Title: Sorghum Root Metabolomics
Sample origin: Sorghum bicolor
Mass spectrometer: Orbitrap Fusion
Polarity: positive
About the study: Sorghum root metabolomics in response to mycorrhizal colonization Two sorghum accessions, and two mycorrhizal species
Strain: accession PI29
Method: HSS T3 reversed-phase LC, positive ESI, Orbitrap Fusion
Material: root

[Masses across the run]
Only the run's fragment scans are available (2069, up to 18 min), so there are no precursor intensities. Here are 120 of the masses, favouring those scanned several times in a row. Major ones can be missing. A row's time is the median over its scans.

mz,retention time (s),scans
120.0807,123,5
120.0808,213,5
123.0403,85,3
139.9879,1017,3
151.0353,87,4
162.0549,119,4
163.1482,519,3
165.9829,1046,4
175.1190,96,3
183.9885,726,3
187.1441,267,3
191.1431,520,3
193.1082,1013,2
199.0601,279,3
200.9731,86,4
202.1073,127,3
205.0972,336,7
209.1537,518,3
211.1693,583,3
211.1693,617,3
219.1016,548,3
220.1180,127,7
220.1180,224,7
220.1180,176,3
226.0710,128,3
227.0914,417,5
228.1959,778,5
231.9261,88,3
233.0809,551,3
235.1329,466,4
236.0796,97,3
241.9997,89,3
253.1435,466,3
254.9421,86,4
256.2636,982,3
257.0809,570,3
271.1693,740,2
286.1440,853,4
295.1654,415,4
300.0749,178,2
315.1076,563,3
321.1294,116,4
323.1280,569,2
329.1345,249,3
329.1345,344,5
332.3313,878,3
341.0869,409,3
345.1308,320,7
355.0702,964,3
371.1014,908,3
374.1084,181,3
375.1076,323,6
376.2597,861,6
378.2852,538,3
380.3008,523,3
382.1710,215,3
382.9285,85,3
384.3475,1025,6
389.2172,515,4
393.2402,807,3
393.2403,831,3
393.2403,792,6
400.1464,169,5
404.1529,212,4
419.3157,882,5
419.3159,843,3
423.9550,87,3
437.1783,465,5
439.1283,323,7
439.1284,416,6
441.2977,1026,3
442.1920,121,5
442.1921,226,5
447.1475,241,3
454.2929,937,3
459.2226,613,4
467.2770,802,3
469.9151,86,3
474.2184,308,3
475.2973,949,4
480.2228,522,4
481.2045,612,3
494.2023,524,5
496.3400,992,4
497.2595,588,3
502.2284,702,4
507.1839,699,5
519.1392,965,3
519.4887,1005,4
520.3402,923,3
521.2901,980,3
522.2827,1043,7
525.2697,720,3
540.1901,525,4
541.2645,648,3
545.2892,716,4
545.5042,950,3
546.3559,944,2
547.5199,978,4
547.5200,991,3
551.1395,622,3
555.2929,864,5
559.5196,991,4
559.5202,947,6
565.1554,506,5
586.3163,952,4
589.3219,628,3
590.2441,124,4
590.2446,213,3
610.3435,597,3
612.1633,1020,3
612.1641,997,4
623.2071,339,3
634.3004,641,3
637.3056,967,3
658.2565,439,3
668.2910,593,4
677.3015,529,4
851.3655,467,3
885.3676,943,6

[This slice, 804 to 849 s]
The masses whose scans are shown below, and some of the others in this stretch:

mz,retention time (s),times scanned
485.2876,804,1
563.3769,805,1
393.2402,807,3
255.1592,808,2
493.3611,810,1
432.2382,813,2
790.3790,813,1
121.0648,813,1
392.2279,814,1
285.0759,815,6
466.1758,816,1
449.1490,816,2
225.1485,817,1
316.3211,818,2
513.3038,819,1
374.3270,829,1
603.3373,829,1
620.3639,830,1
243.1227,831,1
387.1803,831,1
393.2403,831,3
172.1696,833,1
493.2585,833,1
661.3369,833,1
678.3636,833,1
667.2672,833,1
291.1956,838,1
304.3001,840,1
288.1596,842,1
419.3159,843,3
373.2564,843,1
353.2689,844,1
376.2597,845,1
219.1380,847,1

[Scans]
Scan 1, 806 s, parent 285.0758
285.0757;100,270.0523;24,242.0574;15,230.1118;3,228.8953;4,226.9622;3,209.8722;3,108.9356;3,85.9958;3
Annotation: Ion C16H13O5+, likely [M+H]+ of C16H12O5; structure open. A better scan would help confirm this.
Assigned peaks: 242.0574: C14H10O4+• | 270.0523: C15H10O5+• | 285.0757: precursor
Chance of each structure: Acacetin, COc1ccc(-c2cc(=O)c3c(O)cc(O)cc3o2)cc1 as [M+H]+ (25%) | Obtusifolin, COc1c(O)c(C)cc2c1C(=O)c1c(O)cccc1C2=O as [M+H]+ (6%) | 2-(3-hydroxy-4-methoxyphenyl)chromenylium-5,7-diol, COc1ccc(-c2ccc3c(O)cc(O)cc3[o+]2)cc1O as [M]+ (6%) | biochanin A, COc1ccc(-c2coc3cc(O)cc(O)c3c2=O)cc1 as [M+H]+ (4%) | other (59%)

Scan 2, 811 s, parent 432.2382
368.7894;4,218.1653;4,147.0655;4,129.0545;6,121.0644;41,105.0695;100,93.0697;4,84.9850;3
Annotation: Ion C24H34NO6+, likely [M+NH4]+ of C24H30O6; structure open.
Assigned peaks: 105.0695: C8H9+ | 121.0644: C8H9O+ | 129.0545: C6H9O3+ | 147.0655: C6H11O4+

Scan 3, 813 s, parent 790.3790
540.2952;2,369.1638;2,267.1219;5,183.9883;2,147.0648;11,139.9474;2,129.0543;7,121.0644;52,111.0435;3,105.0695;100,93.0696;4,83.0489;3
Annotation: Tentative composition C44H56NO12+. Another ion of the same compound would help confirm this.
Assigned peaks: 93.0696: C7H9+ | 105.0695: C8H9+ | 121.0644: C8H9O+ | 129.0543: C6H9O3+ | 147.0648: C6H11O4+ | 267.1219: C14H19O5+

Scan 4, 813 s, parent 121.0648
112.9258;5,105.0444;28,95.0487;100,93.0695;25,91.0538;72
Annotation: The ion is C8H9O+. Likely class: Benzene and substituted derivatives. May be an in-source fragment.
Assigned peaks: 91.0538: C7H7+ loss of CH2O | 93.0695: C7H9+ loss of CO | 95.0487: C6H7O+ loss of C2H2

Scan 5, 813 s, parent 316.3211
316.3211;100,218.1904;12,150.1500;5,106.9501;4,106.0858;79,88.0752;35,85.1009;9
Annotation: The ion is C19H42NO2+.
Assigned peaks: 85.1009: C6H13+ | 316.3211: precursor

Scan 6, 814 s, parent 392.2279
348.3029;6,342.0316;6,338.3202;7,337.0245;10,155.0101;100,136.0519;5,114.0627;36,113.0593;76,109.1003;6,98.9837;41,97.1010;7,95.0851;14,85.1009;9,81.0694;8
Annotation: Tentative composition C18H34NO8+. Another ion of the same compound would help confirm this. Some main peaks are unassigned, so the spectrum may be mixed.

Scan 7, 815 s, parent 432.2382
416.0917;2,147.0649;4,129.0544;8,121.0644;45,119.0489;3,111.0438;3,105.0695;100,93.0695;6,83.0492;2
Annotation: The ion is C24H34NO6+.
Assigned peaks: 93.0695: C7H9+ | 105.0695: C8H9+ | 121.0644: C8H9O+ | 129.0544: C6H9O3+

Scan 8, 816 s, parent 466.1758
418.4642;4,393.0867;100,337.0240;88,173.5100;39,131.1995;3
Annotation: Tentative composition C19H34NO8P2+. Another ion of the same compound would help confirm this.

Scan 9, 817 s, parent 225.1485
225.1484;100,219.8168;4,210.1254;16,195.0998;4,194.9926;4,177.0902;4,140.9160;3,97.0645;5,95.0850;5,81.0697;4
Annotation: Tentative composition C13H21O3+.
Assigned peaks: 81.0697: C6H9+ loss of C7H12O3 | 95.0850: C7H11+ loss of C6H10O3 | 97.0645: C6H9O+ loss of C7H12O2 | 177.0902: C11H13O2+ | 210.1254: C12H18O3+• | 225.1484: precursor

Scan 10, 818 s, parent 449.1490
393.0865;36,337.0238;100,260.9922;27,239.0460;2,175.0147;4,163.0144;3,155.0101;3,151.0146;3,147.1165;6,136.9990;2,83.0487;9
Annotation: Ion C19H31O8P2+, likely [M+H]+ of C19H30O8P2; structure open.

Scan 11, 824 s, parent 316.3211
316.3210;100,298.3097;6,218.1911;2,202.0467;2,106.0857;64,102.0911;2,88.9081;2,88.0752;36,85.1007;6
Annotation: The ion is C19H42NO2+.
Assigned peaks: 85.1007: C6H13+ | 298.3097: C19H40NO+ loss of H2O | 316.3210: precursor

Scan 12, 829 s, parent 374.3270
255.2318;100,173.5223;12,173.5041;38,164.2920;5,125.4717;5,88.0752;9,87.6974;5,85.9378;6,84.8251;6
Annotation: Tentative composition C21H44NO4+.
Assigned peaks: 88.0752: C4H10NO+ | 255.2318: C16H31O2+ loss of C5H13NO2

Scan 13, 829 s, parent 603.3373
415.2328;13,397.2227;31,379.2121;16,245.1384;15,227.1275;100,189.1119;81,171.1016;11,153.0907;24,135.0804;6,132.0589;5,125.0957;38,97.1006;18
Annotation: Tentative composition C30H51O12+.
Assigned peaks: 97.1006: C7H13+ | 125.0957: C8H13O+ | 135.0804: C9H11O+ | 153.0907: C9H13O2+ | 171.1016: C9H15O3+ | 189.1119: C9H17O4+ | 227.1275: C12H19O4+ | 245.1384: C12H21O5+

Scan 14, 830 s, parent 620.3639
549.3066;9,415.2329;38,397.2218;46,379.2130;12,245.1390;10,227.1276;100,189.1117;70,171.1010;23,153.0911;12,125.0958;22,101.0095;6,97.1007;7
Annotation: Tentative composition C30H54NO12+.
Assigned peaks: 97.1007: C7H13+ | 125.0958: C8H13O+ | 153.0911: C9H13O2+ | 171.1010: C9H15O3+ | 189.1117: C9H17O4+ | 227.1276: C12H19O4+ | 397.2218: C21H33O7+

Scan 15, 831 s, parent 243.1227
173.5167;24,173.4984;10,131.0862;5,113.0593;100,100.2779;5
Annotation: Tentative composition C12H19O5+. A better scan would help confirm this.
Assigned peaks: 113.0593: C6H9O2+ loss of C6H10O3
Chance of each structure for C12H18O5 [M+H]+: C=C(C)C(=O)OCCOCCOC(=O)C(=C)C (24%) | other (76%)

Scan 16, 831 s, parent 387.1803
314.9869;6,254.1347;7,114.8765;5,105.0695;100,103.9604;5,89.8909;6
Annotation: Tentatively Cc1ccc(C2OC3COC(c4ccc(C)cc4)OC3C(C(O)CO)O2)cc1 (C22H26O6, [M+H]+).
Assigned peaks: 105.0695: C8H9+
Chance of each structure for C22H26O6 [M+H]+: Cc1ccc(C2OC3COC(c4ccc(C)cc4)OC3C(C(O)CO)O2)cc1 (54%) | other (46%)

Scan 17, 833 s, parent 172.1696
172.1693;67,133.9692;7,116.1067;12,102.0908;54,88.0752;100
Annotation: Ion C10H22NO+, likely [M+H]+ of C10H21NO; structure open.
Assigned peaks: 88.0752: C4H10NO+ loss of C6H12 | 102.0908: C5H12NO+ loss of C5H10 | 116.1067: C6H14NO+ loss of C4H8 | 172.1693: precursor

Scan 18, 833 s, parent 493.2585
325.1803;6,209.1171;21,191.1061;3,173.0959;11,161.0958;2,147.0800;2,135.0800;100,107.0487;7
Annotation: The ion is C30H37O6+. Likely class: Benzene and substituted derivatives.
Assigned peaks: 107.0487: C7H7O+ | 135.0800: C9H11O+ | 173.0959: C12H13O+ | 209.1171: C12H17O3+

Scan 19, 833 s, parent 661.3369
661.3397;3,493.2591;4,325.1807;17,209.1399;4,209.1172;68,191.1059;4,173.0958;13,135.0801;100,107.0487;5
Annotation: Tentatively CC(C)(c1ccc(OCC(O)CO)cc1)c1ccc(OCC(O)COc2ccc(C(C)(C)c3ccc(OCC(O)CO)cc3)cc2)cc1 (C39H48O9, [M+H]+).
Assigned peaks: 107.0487: C7H7O+ | 135.0801: C9H11O+ | 173.0958: C12H13O+ | 209.1172: C12H17O3+ | 661.3397: precursor
Chance of each structure for C39H48O9 [M+H]+: CC(C)(c1ccc(OCC(O)CO)cc1)c1ccc(OCC(O)COc2ccc(C(C)(C)c3ccc(OCC(O)CO)cc3)cc2)cc1 (66%) | COC(O)COc1ccc(C(C)(C)c2ccc(OCC(O)COc3ccc(C(C)(C)c4ccc(OCC(O)OC)cc4)cc3)cc2)cc1 (11%) | other (23%)

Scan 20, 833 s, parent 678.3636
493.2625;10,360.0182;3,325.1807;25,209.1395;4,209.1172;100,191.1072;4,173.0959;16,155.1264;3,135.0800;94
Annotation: Appears at about the same time as scan 19, and the two masses fit one molecule, C39H48O9, as [M+H]+ there and [M+NH4]+ here. So this ion is probably C39H52NO9+.
Assigned peaks: 135.0800: C9H11O+ | 173.0959: C12H13O+ | 209.1172: C12H17O3+ | 325.1807: C24H23N+•

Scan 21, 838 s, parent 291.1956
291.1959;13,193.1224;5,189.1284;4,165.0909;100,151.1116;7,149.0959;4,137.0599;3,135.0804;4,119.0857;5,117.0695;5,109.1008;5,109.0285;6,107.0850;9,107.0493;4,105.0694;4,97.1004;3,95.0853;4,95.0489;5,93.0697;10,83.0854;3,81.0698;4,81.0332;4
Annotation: The ion is C18H27O3+.
Assigned peaks: 81.0332: C5H5O+ | 93.0697: C7H9+ loss of C11H18O3 | 95.0489: C6H7O+ loss of C12H20O2 | 95.0853: C7H11+ loss of C11H16O3 | 105.0694: C8H9+ loss of C10H18O3 | 107.0493: C7H7O+ loss of C11H20O2 | 107.0850: C8H11+ loss of C10H16O3 | 109.0285: C6H5O2+ loss of C12H22O | 109.1008: C8H13+ loss of C10H14O3 | 117.0695: C9H9+ loss of C9H18O3 | 119.0857: C9H11+ loss of C9H16O3 | 135.0804: C9H11O+ loss of C9H16O2 | 151.1116: C10H15O+ loss of C8H12O2 | 165.0909: C10H13O2+ loss of C8H14O | 193.1224: C12H17O2+ loss of C6H10O | 291.1959: precursor

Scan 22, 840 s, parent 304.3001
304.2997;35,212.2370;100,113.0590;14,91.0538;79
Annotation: [M]+ of C21H38N: Benzododecinium, CCCCCCCCCCCC[N+](C)(C)Cc1ccccc1, or an isomer much like it.
Assigned peaks: 91.0538: C7H7+ | 212.2370: C14H30N+ loss of C7H8 | 304.2997: precursor

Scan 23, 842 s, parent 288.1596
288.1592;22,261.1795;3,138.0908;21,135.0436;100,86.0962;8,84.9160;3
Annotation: Likely Piperanine, O=C(C=CCCc1ccc2c(c1)OCO2)N1CCCCC1 or a close isomer (C17H21NO3, [M+H]+).
Assigned peaks: 86.0962: C5H12N+ | 135.0436: C8H7O2+ loss of C9H15NO | 138.0908: C8H12NO+ loss of C9H10O2 | 288.1592: precursor
Chance of each structure for C17H21NO3 [M+H]+: Piperanine, O=C(C=CCCc1ccc2c(c1)OCO2)N1CCCCC1 (30%) | other (70%)

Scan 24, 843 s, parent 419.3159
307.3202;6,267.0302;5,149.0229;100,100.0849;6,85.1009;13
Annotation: Ion C26H43O4+, likely [M+H]+ of C26H42O4; structure open.
Assigned peaks: 85.1009: C6H13+ | 149.0229: C8H5O3+

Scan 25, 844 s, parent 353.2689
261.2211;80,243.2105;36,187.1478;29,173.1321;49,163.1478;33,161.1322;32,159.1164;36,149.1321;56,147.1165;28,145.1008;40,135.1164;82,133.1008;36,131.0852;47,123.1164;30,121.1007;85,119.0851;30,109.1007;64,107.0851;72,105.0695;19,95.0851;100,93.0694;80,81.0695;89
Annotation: [M+H]+ of MG 18:3, C21H36O4.
Assigned peaks: 81.0695: C6H9+ | 93.0694: C7H9+ | 95.0851: C7H11+ | 105.0695: C8H9+ | 107.0851: C8H11+ | 109.1007: C8H13+ | 119.0851: C9H11+ | 121.1007: C9H13+ | 123.1164: C9H15+ | 131.0852: C10H11+ | 133.1008: C10H13+ | 135.1164: C10H15+ | 145.1008: C11H13+ | 147.1165: C11H15+ | 149.1321: C11H17+ | 159.1164: C12H15+ | 161.1322: C12H17+ loss of C9H20O4 | 163.1478: C12H19+ loss of C9H18O4 | 173.1321: C13H17+ | 187.1478: C14H19+ | 243.2105: C18H27+ | 261.2211: C18H29O+ loss of C3H8O3

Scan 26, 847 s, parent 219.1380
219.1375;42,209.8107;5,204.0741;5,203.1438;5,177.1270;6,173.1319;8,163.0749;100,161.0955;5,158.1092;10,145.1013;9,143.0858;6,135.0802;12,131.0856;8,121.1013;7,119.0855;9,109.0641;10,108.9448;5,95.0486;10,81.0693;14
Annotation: The ion is C14H19O2+.
Assigned peaks: 81.0693: C6H9+ loss of C8H10O2 | 95.0486: C6H7O+ loss of C8H12O | 109.0641: C7H9O+ loss of C7H10O | 119.0855: C9H11+ loss of C5H8O2 | 121.1013: C9H13+ loss of C5H6O2 | 131.0856: C10H11+ loss of C4H8O2 | 135.0802: C9H11O+ loss of C5H8O | 143.0858: C11H11+ loss of C3H8O2 | 145.1013: C11H13+ loss of C3H6O2 | 158.1092: C12H14+• | 161.0955: C11H13O+ loss of C3H6O | 163.0749: C10H11O2+ loss of C4H8 | 173.1319: C13H17+ loss of CH2O2 | 177.1270: C12H17O+ loss of C2H2O | 219.1375: precursor

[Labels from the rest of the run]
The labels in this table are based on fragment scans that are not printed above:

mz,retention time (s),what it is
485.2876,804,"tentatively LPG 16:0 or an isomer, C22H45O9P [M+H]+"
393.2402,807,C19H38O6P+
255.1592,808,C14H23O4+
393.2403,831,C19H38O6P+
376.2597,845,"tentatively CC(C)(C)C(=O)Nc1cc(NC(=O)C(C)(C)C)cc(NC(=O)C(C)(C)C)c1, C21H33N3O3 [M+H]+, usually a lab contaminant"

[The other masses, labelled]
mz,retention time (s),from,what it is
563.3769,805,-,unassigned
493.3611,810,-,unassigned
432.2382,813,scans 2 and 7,probably C24H30O6 [M+NH4]+
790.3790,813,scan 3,tentatively C44H56NO12+
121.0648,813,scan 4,C8H9O+
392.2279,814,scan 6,tentatively C18H34NO8+ (the spectrum may be mixed)
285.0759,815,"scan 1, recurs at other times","probably C16H12O5 [M+H]+ (perhaps background, or a peak's tail)"
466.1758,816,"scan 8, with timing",probably [M+NH4]+ of the molecule that gives 449.1490 (C19H30O8P2)
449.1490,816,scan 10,probably C19H30O8P2 [M+H]+
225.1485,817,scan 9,tentatively C13H21O3+
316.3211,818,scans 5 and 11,C19H42NO2+
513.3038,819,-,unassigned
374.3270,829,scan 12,tentatively C21H44NO4+
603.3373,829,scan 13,tentatively C30H51O12+
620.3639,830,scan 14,tentatively C30H54NO12+
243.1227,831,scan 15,tentatively C12H19O5+
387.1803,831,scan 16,"tentatively Cc1ccc(C2OC3COC(c4ccc(C)cc4)OC3C(C(O)CO)O2)cc1, C22H26O6 [M+H]+"
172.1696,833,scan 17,probably C10H21NO [M+H]+
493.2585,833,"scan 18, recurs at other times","C30H37O6+ (perhaps background, or a peak's tail)"
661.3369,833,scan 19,"tentatively CC(C)(c1ccc(OCC(O)CO)cc1)c1ccc(OCC(O)COc2ccc(C(C)(C)c3ccc(OCC(O)CO)cc3)cc2)cc1, C39H48O9 [M+H]+, usually a lab contaminant"
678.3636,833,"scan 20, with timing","probably [M+NH4]+ of the molecule that gives 661.3369 (C39H48O9), usually a lab contaminant"
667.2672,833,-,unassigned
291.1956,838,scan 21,C18H27O3+
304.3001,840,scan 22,"Benzododecinium or an isomer, C21H38N [M]+, usually a lab contaminant"
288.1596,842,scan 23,"likely Piperanine or an isomer, C17H21NO3 [M+H]+"
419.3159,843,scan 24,probably C26H42O4 [M+H]+
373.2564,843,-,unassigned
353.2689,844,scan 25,"MG 18:3, C21H36O4 [M+H]+"
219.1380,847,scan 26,C14H19O2+

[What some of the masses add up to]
- At 816 s, 2 masses probably come from one molecule, C19H30O8P2: 449.1490 [M+H]+ and 466.1758 [M+NH4]+.
- At 833 s, 2 masses probably come from one molecule, tentatively CC(C)(c1ccc(OCC(O)CO)cc1)c1ccc(OCC(O)COc2ccc(C(C)(C)c3ccc(OCC(O)CO)cc3)cc2)cc1 (C39H48O9), usually a lab contaminant: 661.3369 [M+H]+ and 678.3636 [M+NH4]+.